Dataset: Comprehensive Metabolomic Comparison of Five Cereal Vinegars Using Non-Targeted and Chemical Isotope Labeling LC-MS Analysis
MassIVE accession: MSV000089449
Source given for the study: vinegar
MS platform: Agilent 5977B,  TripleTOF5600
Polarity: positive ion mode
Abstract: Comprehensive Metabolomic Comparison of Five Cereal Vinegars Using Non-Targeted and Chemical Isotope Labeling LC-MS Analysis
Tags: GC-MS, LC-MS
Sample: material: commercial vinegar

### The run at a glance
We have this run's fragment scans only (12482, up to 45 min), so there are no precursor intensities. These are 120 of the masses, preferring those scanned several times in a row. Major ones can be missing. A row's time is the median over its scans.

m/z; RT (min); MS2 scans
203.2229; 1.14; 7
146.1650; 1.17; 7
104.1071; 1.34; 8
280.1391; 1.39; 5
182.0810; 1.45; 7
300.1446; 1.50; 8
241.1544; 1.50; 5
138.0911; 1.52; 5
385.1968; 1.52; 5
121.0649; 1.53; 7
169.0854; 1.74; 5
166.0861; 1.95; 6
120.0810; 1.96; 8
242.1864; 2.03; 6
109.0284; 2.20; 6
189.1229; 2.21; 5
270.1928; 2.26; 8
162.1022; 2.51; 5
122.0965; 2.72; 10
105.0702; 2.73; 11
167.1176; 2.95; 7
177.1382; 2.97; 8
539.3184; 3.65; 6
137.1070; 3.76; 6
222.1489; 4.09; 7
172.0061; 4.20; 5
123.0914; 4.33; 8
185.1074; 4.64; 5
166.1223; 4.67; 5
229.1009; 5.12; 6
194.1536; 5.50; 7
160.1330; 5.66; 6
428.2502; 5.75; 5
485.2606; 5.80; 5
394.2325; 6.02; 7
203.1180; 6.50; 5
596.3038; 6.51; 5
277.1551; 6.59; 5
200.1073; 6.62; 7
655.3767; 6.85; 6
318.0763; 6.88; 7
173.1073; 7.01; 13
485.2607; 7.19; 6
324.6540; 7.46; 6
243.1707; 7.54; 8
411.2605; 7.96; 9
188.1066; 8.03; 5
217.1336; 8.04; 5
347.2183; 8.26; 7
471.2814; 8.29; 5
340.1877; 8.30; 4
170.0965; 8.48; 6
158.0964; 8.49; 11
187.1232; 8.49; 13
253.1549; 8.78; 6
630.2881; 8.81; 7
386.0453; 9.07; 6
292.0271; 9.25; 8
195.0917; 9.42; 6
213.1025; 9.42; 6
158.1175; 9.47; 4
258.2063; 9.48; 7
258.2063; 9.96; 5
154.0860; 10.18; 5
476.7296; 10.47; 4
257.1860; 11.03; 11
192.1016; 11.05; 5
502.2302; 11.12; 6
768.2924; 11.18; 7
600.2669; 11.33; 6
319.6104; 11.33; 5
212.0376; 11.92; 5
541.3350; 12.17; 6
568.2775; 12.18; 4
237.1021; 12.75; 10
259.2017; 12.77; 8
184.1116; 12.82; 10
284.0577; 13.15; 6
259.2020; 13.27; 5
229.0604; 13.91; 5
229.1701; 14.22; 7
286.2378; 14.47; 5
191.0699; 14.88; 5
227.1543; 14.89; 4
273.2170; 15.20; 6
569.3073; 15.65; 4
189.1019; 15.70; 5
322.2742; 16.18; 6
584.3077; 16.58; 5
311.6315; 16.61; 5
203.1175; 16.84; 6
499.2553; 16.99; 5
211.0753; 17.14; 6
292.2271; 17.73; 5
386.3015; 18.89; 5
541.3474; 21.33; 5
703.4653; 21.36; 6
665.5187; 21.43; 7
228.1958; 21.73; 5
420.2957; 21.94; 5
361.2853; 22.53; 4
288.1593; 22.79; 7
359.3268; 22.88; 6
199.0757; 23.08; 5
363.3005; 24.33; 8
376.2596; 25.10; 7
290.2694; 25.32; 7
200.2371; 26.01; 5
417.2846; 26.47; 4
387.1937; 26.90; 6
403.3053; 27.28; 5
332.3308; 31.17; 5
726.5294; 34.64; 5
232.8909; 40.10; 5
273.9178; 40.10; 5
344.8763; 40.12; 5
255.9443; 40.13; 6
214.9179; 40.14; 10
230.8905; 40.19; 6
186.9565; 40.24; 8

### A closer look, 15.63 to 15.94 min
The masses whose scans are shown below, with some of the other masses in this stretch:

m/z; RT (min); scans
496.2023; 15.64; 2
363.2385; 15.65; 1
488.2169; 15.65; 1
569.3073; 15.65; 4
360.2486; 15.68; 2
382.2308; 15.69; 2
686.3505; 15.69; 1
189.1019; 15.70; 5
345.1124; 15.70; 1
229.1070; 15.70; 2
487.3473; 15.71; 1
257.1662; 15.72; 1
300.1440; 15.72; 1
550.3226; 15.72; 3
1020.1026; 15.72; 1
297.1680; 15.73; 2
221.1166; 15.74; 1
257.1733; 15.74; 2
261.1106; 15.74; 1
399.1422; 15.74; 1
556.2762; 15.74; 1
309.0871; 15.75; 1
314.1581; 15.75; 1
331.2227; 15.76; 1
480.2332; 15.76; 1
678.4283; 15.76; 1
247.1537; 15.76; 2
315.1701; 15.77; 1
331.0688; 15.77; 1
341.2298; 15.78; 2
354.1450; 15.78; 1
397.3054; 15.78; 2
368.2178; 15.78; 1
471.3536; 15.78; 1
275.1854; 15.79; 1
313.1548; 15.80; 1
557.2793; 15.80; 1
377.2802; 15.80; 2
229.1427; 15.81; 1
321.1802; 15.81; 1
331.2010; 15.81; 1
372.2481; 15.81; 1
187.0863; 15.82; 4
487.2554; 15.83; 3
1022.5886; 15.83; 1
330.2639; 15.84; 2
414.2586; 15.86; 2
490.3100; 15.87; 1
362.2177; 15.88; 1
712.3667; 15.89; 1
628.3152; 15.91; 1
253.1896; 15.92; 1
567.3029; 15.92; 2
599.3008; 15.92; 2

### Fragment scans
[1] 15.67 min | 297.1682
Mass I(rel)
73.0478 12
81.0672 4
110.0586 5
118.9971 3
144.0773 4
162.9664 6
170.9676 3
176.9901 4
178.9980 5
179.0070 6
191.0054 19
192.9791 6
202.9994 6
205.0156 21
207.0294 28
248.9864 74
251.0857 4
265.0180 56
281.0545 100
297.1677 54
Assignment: Reads as siloxane background ion. (p = 0.95)

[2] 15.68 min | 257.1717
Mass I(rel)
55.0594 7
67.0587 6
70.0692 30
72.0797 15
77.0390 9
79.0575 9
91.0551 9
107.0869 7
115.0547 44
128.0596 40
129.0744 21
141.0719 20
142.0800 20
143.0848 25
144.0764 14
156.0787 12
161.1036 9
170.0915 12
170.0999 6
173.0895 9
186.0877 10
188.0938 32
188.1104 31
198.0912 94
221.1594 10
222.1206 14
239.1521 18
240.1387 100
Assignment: By mass alone: 144.0764 C5H10N3O2+. Formula: undetermined. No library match.

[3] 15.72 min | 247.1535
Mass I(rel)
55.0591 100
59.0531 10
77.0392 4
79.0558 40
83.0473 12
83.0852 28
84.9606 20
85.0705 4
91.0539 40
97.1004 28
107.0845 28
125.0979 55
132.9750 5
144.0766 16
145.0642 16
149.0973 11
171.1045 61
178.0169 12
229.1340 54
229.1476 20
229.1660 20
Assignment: Tentative composition C12H23O5+. This scan alone may not settle the call. Some main peaks are unassigned, so the spectrum may be mixed.

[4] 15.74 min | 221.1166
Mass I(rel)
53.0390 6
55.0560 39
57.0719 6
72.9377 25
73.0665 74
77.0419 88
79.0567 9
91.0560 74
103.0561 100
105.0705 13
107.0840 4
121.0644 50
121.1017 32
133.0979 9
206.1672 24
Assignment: Tentative composition C13H17O3+. The call may need more than this one scan. Some main peaks are unassigned, so the spectrum may be mixed.

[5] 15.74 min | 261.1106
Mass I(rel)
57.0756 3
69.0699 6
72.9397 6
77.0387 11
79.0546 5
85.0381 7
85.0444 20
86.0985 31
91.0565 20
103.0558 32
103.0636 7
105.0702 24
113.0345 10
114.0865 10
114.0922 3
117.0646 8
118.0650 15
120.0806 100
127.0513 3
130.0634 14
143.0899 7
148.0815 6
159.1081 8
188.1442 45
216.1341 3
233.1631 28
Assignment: By mass alone: 120.0806 C8H10N+, 118.0650 C8H8N+, 113.0345 C4H5N2O2+, 105.0702 C8H9+, 79.0546 C6H7+, 77.0387 C6H5+, 69.0699 C5H9+. Often a marker: 120.0806 (phenylalanine immonium); isomers are possible. Formula: undetermined. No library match.

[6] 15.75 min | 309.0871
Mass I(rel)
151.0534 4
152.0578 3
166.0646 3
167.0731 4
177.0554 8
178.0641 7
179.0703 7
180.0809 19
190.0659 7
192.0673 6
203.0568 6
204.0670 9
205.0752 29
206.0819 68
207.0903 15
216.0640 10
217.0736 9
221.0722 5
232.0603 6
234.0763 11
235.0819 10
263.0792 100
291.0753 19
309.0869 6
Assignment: Ion formula C17H13N2O4+; adduct and structure open.

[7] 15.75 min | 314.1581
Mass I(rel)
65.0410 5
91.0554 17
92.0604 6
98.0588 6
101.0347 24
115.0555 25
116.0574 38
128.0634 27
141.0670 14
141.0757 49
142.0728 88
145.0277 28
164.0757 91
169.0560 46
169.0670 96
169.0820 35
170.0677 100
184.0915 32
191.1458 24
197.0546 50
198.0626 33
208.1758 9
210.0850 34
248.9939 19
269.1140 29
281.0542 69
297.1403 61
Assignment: By mass alone: 115.0555 C9H7+, 101.0347 C3H5N2O2+, 91.0554 C7H7+. Often a marker: 91.0554 (benzyl or tropylium); isomers are possible. Formula: undetermined. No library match.

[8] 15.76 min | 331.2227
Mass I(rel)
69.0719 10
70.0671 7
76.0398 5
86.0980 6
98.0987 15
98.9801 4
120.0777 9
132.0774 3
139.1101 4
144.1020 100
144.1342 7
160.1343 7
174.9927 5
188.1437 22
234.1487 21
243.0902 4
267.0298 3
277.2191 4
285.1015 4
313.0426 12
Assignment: Tentative composition C16H31N2O5+. (p = 0.69).
Peak assignments: 234.1487 C14H20NO2+ | 188.1437 C13H18N+ | 160.1343 C8H18NO2+ | 144.1020 C7H14NO2+ | 76.0398 C2H6NO2+

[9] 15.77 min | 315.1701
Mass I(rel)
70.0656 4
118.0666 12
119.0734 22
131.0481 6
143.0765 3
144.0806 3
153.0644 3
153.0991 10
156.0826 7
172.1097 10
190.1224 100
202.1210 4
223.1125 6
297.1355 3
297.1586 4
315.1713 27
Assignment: C18H23N2O3+; most likely C18H22N2O3 as [M+H]+. No structure assigned. (p = 0.79).
Peak assignments: 315.1713 precursor | 297.1586 C18H21N2O2+ | 223.1125 C16H15O+ | 190.1224 C12H16NO+ | 119.0734 C8H9N+• | 118.0666 C8H8N+

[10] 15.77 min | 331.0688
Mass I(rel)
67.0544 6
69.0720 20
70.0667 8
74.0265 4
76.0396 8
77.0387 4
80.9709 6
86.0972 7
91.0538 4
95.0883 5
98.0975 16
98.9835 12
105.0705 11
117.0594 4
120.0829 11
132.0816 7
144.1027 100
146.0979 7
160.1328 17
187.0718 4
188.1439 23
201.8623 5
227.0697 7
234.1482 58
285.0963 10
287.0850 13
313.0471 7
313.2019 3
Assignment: Ion formula C17H12N2NaO4+; adduct and structure open. Another ion of the same compound would help confirm this. Some main peaks are unassigned, so the spectrum may be mixed.

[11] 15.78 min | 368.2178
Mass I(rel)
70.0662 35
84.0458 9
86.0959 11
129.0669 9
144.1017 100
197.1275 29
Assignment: C18H30N3O5+; most likely C18H29N3O5 as [M+H]+. No structure assigned. (p = 0.91). Likely class: Carboxylic acids and derivatives.
Chance of each structure for C18H29N3O5 [M+H]+: CCOC(=O)C1CCCN1C(=O)C(NC(=O)C1CCC(=O)N1)C(C)CC (in silico), p=10% | none of these, p=90%
Peak assignments: 144.1017 C7H14NO2+ | 129.0669 C5H9N2O2+ | 86.0959 C5H12N+ | 70.0662 C4H8N+

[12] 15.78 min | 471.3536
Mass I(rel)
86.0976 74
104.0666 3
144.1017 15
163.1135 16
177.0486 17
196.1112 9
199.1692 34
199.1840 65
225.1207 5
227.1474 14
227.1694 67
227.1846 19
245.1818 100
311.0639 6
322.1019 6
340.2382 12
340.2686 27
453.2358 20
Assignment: Tentative composition C24H47N4O5+.

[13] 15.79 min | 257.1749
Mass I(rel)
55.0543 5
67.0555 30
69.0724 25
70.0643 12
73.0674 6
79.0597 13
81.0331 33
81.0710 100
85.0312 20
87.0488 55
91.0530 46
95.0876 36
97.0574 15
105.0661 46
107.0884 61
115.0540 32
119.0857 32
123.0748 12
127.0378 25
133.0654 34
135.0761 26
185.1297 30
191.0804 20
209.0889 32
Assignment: By mass alone: 81.0710 C6H9+, 70.0643 C4H8N+, 67.0555 C5H7+, 55.0543 C4H7+. Formula: undetermined. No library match.

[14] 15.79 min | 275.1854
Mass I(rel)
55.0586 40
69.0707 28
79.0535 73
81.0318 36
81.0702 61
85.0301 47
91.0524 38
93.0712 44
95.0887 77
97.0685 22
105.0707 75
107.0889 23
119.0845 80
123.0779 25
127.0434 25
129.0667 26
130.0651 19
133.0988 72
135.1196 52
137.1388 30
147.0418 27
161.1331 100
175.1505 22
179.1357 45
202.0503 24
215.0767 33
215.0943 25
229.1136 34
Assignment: Tentative composition C14H27O5+. Some main peaks are unassigned, so the spectrum may be mixed.

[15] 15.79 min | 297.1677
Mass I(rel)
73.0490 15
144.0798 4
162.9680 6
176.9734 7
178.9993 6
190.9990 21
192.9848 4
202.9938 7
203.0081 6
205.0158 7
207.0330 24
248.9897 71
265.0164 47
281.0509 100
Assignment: Reads as siloxane background ion. (p = 0.95)

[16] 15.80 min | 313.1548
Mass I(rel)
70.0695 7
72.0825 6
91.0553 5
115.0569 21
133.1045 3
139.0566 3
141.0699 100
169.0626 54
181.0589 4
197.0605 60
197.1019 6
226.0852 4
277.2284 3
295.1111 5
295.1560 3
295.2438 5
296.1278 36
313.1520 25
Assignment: Losses from the precursor: NH3 to 296.1278. By mass alone: 141.0699 C11H9+, 91.0553 C7H7+. Formula candidates: C13H26N2NaO3S+ 0.08. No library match.

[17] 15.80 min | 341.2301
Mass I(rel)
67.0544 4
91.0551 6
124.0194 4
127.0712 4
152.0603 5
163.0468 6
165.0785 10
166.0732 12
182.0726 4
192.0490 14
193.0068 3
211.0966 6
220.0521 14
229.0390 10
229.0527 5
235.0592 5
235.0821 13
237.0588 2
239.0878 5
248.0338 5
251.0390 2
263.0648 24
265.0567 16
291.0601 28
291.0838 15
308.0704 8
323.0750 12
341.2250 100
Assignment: By mass alone: 91.0551 C7H7+, 67.0544 C5H7+. Often a marker: 91.0551 (benzyl or tropylium); isomers are possible. Formula: undetermined. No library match.

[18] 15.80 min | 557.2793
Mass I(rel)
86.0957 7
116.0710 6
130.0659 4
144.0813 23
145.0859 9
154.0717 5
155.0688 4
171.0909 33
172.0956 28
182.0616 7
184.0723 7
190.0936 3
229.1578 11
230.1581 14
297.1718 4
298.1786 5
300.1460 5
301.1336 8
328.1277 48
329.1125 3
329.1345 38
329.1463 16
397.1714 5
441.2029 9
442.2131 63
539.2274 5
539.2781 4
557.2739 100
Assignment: C28H38N5O7+; most likely C28H37N5O7 as [M+H]+. No structure assigned. What was isolated is the M+1 isotope of that ion. (p = 0.89)

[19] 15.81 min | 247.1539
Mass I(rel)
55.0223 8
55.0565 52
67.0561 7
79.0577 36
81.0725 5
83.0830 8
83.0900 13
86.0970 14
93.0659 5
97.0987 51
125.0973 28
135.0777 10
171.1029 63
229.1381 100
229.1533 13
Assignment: By mass alone: 125.0973 C8H13O+, 86.0970 C5H12N+. Formula: undetermined. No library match.

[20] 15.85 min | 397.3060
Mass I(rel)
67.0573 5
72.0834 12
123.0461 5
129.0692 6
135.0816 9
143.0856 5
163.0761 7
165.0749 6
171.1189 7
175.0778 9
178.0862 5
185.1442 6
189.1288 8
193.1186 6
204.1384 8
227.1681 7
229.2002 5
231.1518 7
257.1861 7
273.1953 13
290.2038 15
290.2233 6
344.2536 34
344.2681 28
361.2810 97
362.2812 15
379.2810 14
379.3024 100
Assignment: C22H41N2O4+; most likely C22H40N2O4 as [M+H]+. No structure assigned.

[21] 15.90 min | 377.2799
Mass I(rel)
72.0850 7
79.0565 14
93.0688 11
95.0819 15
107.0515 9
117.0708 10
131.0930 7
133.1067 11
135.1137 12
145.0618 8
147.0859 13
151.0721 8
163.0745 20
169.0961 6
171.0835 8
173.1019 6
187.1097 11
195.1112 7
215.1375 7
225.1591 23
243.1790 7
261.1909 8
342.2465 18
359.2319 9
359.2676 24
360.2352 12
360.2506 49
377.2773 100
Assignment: By mass alone: 117.0708 C9H9+. Formula: undetermined. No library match.

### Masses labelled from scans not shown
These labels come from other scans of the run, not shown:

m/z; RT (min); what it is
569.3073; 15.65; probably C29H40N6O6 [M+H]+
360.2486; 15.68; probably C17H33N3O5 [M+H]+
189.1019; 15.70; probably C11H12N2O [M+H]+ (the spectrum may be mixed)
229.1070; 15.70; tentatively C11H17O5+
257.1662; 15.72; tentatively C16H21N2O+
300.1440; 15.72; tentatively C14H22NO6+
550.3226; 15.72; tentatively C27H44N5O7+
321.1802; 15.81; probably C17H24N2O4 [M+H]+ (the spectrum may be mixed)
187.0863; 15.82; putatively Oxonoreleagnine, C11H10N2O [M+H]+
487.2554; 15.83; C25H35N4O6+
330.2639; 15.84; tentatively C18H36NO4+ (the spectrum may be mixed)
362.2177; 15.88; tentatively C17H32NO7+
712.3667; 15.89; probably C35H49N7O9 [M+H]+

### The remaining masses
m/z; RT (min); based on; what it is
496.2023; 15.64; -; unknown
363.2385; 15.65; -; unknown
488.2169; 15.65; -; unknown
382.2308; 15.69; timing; probably [M+Na]+ of the molecule that gives 360.2486 (C17H33N3O5)
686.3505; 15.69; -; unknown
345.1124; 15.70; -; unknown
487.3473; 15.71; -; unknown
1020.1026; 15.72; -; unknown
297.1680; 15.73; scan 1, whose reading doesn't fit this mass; unknown
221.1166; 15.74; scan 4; tentatively C13H17O3+ (the spectrum may be mixed)
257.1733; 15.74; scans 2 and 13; unknown
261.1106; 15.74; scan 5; unknown
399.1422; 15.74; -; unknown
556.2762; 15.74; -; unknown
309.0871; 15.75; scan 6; probably C17H13N2O4+
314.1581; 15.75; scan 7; unknown
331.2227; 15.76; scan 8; tentatively C16H31N2O5+
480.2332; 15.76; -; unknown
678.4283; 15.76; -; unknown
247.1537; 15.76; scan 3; tentatively C12H23O5+ (the spectrum may be mixed)
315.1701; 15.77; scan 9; probably C18H22N2O3 [M+H]+
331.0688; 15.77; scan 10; probably C17H12N2NaO4+ (the spectrum may be mixed)
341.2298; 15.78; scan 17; unknown
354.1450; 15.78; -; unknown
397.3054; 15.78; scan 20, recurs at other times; probably C22H40N2O4 [M+H]+ (perhaps background, or a peak's tail)
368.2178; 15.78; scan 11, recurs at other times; probably C18H29N3O5 [M+H]+ (perhaps background, or a peak's tail)
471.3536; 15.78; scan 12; tentatively C24H47N4O5+
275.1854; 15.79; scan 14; tentatively C14H27O5+ (the spectrum may be mixed)
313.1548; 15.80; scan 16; unknown
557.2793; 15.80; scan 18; perhaps an isotope peak of C28H38N5O7+
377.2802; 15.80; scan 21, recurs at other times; unknown (perhaps background, or a peak's tail)
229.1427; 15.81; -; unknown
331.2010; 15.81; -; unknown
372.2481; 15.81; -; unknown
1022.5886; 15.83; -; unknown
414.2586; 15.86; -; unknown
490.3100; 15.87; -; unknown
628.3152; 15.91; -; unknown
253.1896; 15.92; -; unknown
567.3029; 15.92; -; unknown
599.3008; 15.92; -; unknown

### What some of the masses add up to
- At 15.68 min, 2 masses probably come from one molecule, C17H33N3O5: 360.2486 [M+H]+ and 382.2308 [M+Na]+.